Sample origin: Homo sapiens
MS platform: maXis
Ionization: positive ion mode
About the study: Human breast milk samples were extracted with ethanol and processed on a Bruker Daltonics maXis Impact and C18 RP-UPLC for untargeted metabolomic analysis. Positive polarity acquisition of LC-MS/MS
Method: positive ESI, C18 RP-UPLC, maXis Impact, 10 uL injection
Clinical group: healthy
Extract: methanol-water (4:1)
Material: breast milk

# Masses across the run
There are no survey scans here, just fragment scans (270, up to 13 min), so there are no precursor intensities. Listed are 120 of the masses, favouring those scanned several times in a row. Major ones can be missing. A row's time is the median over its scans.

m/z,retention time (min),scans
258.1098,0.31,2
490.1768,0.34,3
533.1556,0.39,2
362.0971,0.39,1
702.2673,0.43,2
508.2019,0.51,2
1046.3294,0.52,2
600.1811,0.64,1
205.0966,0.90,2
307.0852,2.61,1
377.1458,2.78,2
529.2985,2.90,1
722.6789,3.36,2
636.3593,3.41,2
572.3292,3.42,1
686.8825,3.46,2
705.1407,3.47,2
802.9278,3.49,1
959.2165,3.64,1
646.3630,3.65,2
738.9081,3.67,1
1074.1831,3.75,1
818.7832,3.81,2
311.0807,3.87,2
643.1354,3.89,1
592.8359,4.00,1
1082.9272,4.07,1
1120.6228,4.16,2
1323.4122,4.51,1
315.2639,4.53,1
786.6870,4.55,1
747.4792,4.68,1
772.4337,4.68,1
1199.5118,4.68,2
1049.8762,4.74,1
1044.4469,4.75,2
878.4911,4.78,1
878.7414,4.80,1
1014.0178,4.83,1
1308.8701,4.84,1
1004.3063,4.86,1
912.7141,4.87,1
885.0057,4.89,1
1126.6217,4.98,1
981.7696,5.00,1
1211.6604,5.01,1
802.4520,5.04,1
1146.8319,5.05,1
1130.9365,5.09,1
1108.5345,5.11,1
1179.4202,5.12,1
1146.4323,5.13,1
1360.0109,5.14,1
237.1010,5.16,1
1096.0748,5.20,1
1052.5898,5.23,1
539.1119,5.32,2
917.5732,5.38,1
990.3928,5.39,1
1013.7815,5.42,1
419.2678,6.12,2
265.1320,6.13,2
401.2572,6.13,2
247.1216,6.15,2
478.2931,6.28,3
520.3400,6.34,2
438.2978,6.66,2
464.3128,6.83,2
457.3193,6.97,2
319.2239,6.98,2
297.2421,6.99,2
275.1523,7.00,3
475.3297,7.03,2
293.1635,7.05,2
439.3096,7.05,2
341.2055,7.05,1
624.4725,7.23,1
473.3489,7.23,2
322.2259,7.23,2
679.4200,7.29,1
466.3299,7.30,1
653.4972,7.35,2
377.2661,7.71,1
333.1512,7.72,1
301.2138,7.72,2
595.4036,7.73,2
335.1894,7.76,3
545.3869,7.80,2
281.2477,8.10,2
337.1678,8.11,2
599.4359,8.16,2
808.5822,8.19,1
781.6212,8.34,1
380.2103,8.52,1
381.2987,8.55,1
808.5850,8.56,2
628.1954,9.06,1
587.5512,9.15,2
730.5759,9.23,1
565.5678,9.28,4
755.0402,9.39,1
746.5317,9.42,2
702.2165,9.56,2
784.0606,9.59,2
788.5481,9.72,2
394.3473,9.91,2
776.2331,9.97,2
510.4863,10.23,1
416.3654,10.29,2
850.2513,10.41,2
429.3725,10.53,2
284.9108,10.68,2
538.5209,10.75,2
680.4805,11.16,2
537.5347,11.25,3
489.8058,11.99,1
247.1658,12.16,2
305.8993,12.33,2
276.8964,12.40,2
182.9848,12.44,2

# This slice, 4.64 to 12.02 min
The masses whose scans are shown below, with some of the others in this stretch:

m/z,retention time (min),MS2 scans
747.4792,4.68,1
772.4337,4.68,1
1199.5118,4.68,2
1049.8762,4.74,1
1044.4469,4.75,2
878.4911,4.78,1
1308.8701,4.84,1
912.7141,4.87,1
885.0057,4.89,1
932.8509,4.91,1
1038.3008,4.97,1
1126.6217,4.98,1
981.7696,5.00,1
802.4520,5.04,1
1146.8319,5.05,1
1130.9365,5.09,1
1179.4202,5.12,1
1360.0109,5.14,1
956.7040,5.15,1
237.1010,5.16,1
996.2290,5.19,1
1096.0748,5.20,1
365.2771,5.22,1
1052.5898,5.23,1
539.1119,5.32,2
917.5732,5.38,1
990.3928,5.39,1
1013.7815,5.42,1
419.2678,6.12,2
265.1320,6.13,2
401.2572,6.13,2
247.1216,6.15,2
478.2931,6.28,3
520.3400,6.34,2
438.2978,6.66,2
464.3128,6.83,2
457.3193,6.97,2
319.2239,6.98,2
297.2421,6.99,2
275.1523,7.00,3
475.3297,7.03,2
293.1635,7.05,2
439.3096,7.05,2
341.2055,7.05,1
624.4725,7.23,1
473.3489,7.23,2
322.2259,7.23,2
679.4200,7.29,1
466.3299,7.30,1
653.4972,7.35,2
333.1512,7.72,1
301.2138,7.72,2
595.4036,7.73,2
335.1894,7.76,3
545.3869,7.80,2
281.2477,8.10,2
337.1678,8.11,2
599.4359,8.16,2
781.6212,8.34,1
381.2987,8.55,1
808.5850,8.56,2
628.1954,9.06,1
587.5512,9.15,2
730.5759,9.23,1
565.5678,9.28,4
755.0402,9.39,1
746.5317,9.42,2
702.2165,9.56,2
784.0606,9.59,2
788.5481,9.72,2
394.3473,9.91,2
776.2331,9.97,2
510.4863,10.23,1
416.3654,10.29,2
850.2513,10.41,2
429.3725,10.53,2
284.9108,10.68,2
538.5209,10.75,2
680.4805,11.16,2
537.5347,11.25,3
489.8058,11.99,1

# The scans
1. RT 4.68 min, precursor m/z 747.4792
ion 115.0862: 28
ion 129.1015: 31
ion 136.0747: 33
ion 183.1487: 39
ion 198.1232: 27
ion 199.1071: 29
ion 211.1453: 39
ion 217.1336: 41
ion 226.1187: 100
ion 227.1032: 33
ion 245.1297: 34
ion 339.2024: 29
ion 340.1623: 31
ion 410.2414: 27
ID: Fragments with one fitting formula: 115.0862 C5H11N2O+.

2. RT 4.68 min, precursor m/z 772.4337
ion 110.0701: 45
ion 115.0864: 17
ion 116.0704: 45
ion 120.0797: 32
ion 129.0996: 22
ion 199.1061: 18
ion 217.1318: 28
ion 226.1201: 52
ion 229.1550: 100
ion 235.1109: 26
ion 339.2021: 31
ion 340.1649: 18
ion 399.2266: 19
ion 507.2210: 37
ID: Fragments with one fitting formula: 116.0704 C5H10NO2+, 115.0864 C5H11N2O+.

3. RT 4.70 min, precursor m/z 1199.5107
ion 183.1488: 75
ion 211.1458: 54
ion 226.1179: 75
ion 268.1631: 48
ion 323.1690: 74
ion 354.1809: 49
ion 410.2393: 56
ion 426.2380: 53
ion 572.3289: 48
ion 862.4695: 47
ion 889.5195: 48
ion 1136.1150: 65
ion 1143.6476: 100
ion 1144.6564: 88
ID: Not annotated.

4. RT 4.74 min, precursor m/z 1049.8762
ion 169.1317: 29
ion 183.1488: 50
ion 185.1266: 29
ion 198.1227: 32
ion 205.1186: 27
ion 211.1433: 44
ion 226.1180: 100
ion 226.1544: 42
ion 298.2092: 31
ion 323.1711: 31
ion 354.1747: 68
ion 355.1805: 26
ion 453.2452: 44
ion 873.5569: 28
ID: No confident match or formula.

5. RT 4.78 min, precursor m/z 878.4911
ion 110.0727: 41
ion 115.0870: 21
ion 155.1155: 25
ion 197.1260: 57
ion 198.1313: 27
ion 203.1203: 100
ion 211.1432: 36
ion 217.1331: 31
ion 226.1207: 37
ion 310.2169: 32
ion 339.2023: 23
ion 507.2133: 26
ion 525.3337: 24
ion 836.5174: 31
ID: Fragments with one fitting formula: 115.0870 C5H11N2O+.

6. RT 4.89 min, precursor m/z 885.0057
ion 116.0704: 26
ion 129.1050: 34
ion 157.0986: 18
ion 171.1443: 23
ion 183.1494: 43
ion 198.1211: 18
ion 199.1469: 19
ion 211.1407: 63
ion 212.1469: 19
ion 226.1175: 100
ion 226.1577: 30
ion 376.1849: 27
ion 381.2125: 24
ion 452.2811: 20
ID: Fragments with one fitting formula: 116.0704 C5H10NO2+.

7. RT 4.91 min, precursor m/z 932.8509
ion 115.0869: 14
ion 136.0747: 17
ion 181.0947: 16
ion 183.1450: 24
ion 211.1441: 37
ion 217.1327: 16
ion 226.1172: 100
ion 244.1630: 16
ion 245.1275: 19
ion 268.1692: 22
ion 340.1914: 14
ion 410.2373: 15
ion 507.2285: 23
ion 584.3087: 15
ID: Fragments with one fitting formula: 115.0869 C5H11N2O+.

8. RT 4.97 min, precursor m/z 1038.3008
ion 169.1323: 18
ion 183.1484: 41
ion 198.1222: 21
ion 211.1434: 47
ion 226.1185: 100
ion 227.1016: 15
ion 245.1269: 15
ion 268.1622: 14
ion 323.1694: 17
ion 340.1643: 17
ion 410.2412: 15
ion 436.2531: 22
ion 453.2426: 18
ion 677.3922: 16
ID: No annotation.

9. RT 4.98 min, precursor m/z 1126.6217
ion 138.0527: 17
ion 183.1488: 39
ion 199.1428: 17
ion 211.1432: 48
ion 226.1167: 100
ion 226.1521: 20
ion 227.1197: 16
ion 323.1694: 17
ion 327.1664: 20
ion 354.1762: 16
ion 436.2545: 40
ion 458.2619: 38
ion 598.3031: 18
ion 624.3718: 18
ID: Not annotated.

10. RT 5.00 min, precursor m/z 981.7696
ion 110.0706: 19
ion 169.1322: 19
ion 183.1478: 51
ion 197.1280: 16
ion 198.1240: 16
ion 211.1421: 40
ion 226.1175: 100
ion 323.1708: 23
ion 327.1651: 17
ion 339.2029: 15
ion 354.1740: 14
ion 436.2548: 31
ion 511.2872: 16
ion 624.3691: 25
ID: Fragments with one fitting formula: 110.0706 C5H8N3+.

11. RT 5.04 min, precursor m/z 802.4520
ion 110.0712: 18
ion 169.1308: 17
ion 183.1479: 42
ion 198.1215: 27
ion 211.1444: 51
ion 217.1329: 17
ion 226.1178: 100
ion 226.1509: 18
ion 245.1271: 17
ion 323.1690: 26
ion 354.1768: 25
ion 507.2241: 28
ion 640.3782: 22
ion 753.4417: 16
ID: Fragments with one fitting formula: 110.0712 C5H8N3+.

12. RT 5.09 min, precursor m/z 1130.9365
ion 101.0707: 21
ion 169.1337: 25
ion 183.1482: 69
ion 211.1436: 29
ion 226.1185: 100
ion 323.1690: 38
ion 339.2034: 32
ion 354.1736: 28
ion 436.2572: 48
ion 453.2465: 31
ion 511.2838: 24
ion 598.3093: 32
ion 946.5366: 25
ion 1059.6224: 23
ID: Fragments with one fitting formula: 169.1337 C9H17N2O+, 101.0707 C4H9N2O+.

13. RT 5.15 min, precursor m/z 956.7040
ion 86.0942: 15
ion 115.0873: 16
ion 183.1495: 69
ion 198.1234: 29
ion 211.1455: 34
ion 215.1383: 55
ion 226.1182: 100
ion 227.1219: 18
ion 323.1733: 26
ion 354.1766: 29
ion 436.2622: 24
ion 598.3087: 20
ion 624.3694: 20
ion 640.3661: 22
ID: Fragments with one fitting formula: 115.0873 C5H11N2O+.

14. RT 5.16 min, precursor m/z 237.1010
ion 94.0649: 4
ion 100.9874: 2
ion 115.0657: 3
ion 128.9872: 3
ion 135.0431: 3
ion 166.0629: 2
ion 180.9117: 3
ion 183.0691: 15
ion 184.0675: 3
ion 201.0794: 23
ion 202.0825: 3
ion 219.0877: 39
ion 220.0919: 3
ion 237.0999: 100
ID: Precursor loses 2 H2O to 201.0794, 3 H2O to 183.0691. Fragments with one fitting formula: 94.0649 C6H8N+.

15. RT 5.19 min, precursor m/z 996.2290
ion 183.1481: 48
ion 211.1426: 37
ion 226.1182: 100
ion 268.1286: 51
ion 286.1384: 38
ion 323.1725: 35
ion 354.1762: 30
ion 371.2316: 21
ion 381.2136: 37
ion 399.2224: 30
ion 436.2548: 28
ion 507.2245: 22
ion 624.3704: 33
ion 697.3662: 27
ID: No annotation.

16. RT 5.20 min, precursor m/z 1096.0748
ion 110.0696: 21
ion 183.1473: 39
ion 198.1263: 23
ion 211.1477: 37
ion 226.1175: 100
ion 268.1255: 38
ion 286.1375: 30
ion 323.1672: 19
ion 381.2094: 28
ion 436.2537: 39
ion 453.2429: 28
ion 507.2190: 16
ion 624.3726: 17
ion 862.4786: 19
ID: Not annotated.

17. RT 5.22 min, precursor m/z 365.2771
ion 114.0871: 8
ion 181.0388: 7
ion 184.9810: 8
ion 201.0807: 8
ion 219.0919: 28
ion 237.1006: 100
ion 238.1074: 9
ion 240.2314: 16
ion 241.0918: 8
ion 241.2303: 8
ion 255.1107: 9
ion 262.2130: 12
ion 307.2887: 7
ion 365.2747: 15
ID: Best ion formula, uncertain: C19H38N2NaO3+. Much of the strong signal is not assigned to this ion.

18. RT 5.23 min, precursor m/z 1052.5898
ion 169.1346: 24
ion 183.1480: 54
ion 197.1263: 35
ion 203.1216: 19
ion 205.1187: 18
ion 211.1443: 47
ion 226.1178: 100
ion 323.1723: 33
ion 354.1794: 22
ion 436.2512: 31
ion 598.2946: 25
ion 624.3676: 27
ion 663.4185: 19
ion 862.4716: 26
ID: Not annotated.

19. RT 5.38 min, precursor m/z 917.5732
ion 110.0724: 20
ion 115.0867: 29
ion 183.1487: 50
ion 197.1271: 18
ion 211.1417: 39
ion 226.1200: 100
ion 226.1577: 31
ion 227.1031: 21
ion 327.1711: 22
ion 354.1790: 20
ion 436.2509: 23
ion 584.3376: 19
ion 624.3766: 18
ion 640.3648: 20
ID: Fragments with one fitting formula: 115.0867 C5H11N2O+.

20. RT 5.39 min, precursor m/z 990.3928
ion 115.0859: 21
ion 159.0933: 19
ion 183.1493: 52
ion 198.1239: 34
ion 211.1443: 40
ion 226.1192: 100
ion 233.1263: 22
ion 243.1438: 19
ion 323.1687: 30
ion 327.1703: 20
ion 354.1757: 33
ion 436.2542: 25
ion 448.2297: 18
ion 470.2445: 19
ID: Fragments with one fitting formula: 115.0859 C5H11N2O+.

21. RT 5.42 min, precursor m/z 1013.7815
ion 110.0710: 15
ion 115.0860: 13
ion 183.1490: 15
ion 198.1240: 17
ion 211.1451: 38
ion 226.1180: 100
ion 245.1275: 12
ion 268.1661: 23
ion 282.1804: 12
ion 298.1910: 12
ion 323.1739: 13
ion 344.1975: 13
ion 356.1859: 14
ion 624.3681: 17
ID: Fragments with one fitting formula: 115.0860 C5H11N2O+, 110.0710 C5H8N3+.

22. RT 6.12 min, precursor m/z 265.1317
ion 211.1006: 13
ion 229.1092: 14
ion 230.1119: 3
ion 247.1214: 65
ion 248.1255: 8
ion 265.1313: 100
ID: Ranked ion formulas (unconfirmed): C10H22N2O4P+ 0.12. Precursor loses H2O to 247.1214, 3 H2O to 211.1006.

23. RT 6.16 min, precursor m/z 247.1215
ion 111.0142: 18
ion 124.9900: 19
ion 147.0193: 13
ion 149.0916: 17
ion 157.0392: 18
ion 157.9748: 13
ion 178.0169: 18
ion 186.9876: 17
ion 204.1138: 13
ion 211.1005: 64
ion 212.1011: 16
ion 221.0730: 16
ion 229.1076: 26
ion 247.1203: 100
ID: Precursor loses 2 H2O to 211.1005.

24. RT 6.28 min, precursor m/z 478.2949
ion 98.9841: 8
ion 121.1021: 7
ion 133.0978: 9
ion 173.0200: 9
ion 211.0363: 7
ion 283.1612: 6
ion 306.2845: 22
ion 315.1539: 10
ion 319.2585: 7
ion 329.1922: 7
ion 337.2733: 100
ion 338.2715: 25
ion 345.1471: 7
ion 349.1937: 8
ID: Level 3: LPE 18:2 | C23H44NO7P | [M+H]+.
Assigned peaks: 98.9841: H4O4P+ | 121.1021: C9H13+ | 173.0200: C3H10O6P+ | 211.0363: C6H12O6P+ | 337.2733: C21H37O3+ | 349.1937: C20H30O3P+

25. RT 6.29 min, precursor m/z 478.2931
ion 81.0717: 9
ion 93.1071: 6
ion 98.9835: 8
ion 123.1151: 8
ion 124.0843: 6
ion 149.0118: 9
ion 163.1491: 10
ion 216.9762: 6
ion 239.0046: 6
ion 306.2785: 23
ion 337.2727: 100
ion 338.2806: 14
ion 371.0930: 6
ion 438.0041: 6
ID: [M+H]+ of LPE 18:2, C23H44NO7P (rule-based lipid annotation).
Assigned peaks: 98.9835: H4O4P+ | 306.2785: C20H36NO+ | 337.2727: C21H37O3+ | 338.2806: C17H41NO3P+

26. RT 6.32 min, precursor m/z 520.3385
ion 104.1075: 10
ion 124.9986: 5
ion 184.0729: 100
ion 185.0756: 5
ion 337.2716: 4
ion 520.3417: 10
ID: lysophosphatidylcholine; LPC 18:2; C26H50NO7P; [M+H]+.
Assigned peaks: 104.1075: C5H14NO+ | 184.0729: C5H15NO4P+ | 520.3417: C26H51NO7P+ (precursor)

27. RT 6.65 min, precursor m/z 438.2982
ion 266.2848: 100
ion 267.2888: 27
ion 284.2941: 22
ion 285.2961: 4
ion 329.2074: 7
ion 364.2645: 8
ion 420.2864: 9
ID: Probably LPE O-16:1, C21H44NO6P, as [M+H]+. This scan alone may not settle the call.
Assigned peaks: 266.2848: C18H36N+ | 284.2941: C18H38NO+ | 329.2074: C14H34O6P+ | 420.2864: C21H43NO5P+ loss of H2O

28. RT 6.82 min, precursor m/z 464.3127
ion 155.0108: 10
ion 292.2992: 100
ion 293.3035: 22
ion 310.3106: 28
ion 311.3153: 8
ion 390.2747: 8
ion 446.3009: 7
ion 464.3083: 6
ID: C23H47NO6P+; most likely C23H46NO6P as [M+H]+. No structure assigned. Class: Glycerophospholipids.
Ranked candidates for C23H46NO6P [M+H]+: CCCCCC=CCC=CCCCCCCCCNCCOP(=O)(O)OCC(O)CO (in silico) (0.14) | not listed (0.86)
Assigned peaks: 155.0108: C3H8O5P+ | 292.2992: C20H38N+ | 310.3106: C20H40NO+ | 390.2747: C20H41NO4P+ loss of C3H6O2 | 446.3009: C23H45NO5P+ loss of H2O | 464.3083: C23H47NO6P+ (precursor)

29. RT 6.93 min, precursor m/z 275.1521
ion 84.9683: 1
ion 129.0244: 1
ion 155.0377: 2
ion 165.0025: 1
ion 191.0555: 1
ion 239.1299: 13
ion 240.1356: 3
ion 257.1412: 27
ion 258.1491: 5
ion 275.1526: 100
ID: Precursor loses H2O to 257.1412, 2 H2O to 239.1299.

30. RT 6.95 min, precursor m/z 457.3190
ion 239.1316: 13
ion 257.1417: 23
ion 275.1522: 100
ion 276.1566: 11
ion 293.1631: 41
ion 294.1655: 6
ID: Ranked ion formulas (unconfirmed): C24H46N2O4P+ 0.58. Top candidate: [M+H]+ of C24H45N2O4P. Assuming C24H46N2O4P+: assigned ions: 293.1631 C12H26N2O4P+, 275.1522 C12H24N2O3P+.

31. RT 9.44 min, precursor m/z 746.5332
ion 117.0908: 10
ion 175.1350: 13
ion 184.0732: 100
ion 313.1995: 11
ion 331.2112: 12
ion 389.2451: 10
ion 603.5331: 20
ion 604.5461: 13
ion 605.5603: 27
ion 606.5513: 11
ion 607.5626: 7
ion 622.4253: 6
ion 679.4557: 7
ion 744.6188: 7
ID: Probably PC 32:2;O, C40H76NO9P, as [M+H]+.
Assigned peaks: 117.0908: C6H13O2+ | 175.1350: C12H17N+• | 184.0732: C5H15NO4P+ | 313.1995: C17H29O5+ | 331.2112: C17H31O6+ | 389.2451: C20H38O5P+ | 603.5331: C39H71O4+

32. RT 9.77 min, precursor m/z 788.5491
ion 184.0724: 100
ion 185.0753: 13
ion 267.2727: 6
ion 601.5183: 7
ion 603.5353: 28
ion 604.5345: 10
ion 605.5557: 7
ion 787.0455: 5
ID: C42H79NO10P+; most likely C42H78NO10P as [M+H]+. No structure assigned. Class: Glycerophospholipids.
Assigned peaks: 184.0724: C5H15NO4P+ | 601.5183: C39H69O4+ | 603.5353: C39H71O4+

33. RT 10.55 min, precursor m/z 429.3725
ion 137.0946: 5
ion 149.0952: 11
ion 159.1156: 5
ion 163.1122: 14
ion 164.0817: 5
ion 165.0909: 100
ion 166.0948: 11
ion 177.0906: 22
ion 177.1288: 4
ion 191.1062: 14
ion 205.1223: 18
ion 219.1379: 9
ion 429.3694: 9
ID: The ion is C29H49O2+. Class: Prenol lipids.
Ranked candidates for C29H48O2 [M+H]+: Cc1c(C)c2c(c(C)c1O)CCC(C)(C=CCC(C)CCCC(C)CCCC(C)C)O2 (0.26) | not listed (0.74)
Assigned peaks: 149.0952: C10H13O+ | 163.1122: C11H15O+ | 165.0909: C10H13O2+ | 177.0906: C11H13O2+ | 191.1062: C12H15O2+ | 205.1223: C13H17O2+ | 219.1379: C14H19O2+ | 429.3694: C29H49O2+ (precursor)

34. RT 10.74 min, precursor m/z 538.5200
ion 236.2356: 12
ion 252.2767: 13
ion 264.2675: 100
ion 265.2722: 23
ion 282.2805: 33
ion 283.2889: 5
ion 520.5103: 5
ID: Level 3: Cer 18:1;O2/16:0 | C34H67NO3 | [M+H]+.
Assigned peaks: 264.2675: C18H34N+ | 282.2805: C18H36NO+ | 520.5103: C34H66NO2+ loss of H2O

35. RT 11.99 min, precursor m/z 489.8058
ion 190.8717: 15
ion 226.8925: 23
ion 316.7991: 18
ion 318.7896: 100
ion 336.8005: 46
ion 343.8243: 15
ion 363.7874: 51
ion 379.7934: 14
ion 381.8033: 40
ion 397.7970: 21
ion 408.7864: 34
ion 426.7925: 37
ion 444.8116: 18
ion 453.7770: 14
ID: Reads as inorganic or metal-containing ion.

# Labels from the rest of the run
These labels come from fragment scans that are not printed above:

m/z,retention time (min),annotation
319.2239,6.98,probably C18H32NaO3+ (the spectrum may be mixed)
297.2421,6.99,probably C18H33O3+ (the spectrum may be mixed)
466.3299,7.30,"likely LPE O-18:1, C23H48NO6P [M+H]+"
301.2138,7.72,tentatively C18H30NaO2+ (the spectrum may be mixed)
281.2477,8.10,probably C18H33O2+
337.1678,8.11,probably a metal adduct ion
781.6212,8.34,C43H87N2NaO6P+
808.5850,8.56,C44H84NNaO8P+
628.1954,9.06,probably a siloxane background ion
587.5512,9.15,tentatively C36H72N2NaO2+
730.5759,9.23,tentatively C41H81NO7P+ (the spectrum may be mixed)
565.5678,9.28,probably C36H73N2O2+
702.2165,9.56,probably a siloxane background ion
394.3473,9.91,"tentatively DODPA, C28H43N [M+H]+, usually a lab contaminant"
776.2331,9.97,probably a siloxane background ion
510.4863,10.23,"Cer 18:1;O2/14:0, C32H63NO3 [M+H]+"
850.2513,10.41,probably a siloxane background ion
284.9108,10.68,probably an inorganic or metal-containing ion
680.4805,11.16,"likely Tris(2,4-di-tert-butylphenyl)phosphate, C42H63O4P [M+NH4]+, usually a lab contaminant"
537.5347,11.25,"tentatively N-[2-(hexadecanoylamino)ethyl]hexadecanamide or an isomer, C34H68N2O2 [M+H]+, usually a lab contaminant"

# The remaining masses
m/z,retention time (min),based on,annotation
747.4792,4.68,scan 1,unknown
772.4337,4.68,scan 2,unknown
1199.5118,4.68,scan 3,unknown
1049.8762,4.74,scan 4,unknown
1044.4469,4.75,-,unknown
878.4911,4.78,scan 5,unknown
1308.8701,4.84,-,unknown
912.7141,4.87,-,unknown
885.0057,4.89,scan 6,unknown
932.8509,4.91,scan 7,unknown
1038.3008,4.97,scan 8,unknown
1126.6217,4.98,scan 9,unknown
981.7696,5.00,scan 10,unknown
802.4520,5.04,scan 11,unknown
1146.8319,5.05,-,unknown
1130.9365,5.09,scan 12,unknown
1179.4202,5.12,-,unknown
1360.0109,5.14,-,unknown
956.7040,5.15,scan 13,unknown
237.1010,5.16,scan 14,unknown
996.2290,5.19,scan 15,unknown
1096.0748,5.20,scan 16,unknown
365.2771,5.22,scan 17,tentatively C19H38N2NaO3+ (the spectrum may be mixed)
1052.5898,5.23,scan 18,unknown
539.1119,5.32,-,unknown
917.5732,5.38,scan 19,unknown
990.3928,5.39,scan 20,unknown
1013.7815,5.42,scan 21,unknown
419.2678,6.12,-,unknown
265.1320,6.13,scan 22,unknown
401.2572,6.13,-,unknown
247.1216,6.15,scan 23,unknown
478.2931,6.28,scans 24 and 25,"LPE 18:2, C23H44NO7P [M+H]+"
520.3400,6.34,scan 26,"LPC 18:2, C26H50NO7P [M+H]+"
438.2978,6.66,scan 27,"likely LPE O-16:1, C21H44NO6P [M+H]+"
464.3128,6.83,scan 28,probably C23H46NO6P [M+H]+
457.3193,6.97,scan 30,unknown
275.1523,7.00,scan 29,unknown
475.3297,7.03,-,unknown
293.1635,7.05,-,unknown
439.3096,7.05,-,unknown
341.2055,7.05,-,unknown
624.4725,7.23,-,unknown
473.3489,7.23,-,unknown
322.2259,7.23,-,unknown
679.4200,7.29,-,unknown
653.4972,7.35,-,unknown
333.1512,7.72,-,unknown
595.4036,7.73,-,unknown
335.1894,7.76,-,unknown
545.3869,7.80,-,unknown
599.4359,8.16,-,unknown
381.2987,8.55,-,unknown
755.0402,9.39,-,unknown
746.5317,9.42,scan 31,"likely PC 32:2;O, C40H76NO9P [M+H]+"
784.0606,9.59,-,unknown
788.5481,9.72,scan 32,probably C42H78NO10P [M+H]+
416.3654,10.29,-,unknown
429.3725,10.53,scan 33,C29H49O2+
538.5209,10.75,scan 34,"Cer 18:1;O2/16:0, C34H67NO3 [M+H]+"
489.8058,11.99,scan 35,probably an inorganic or metal-containing ion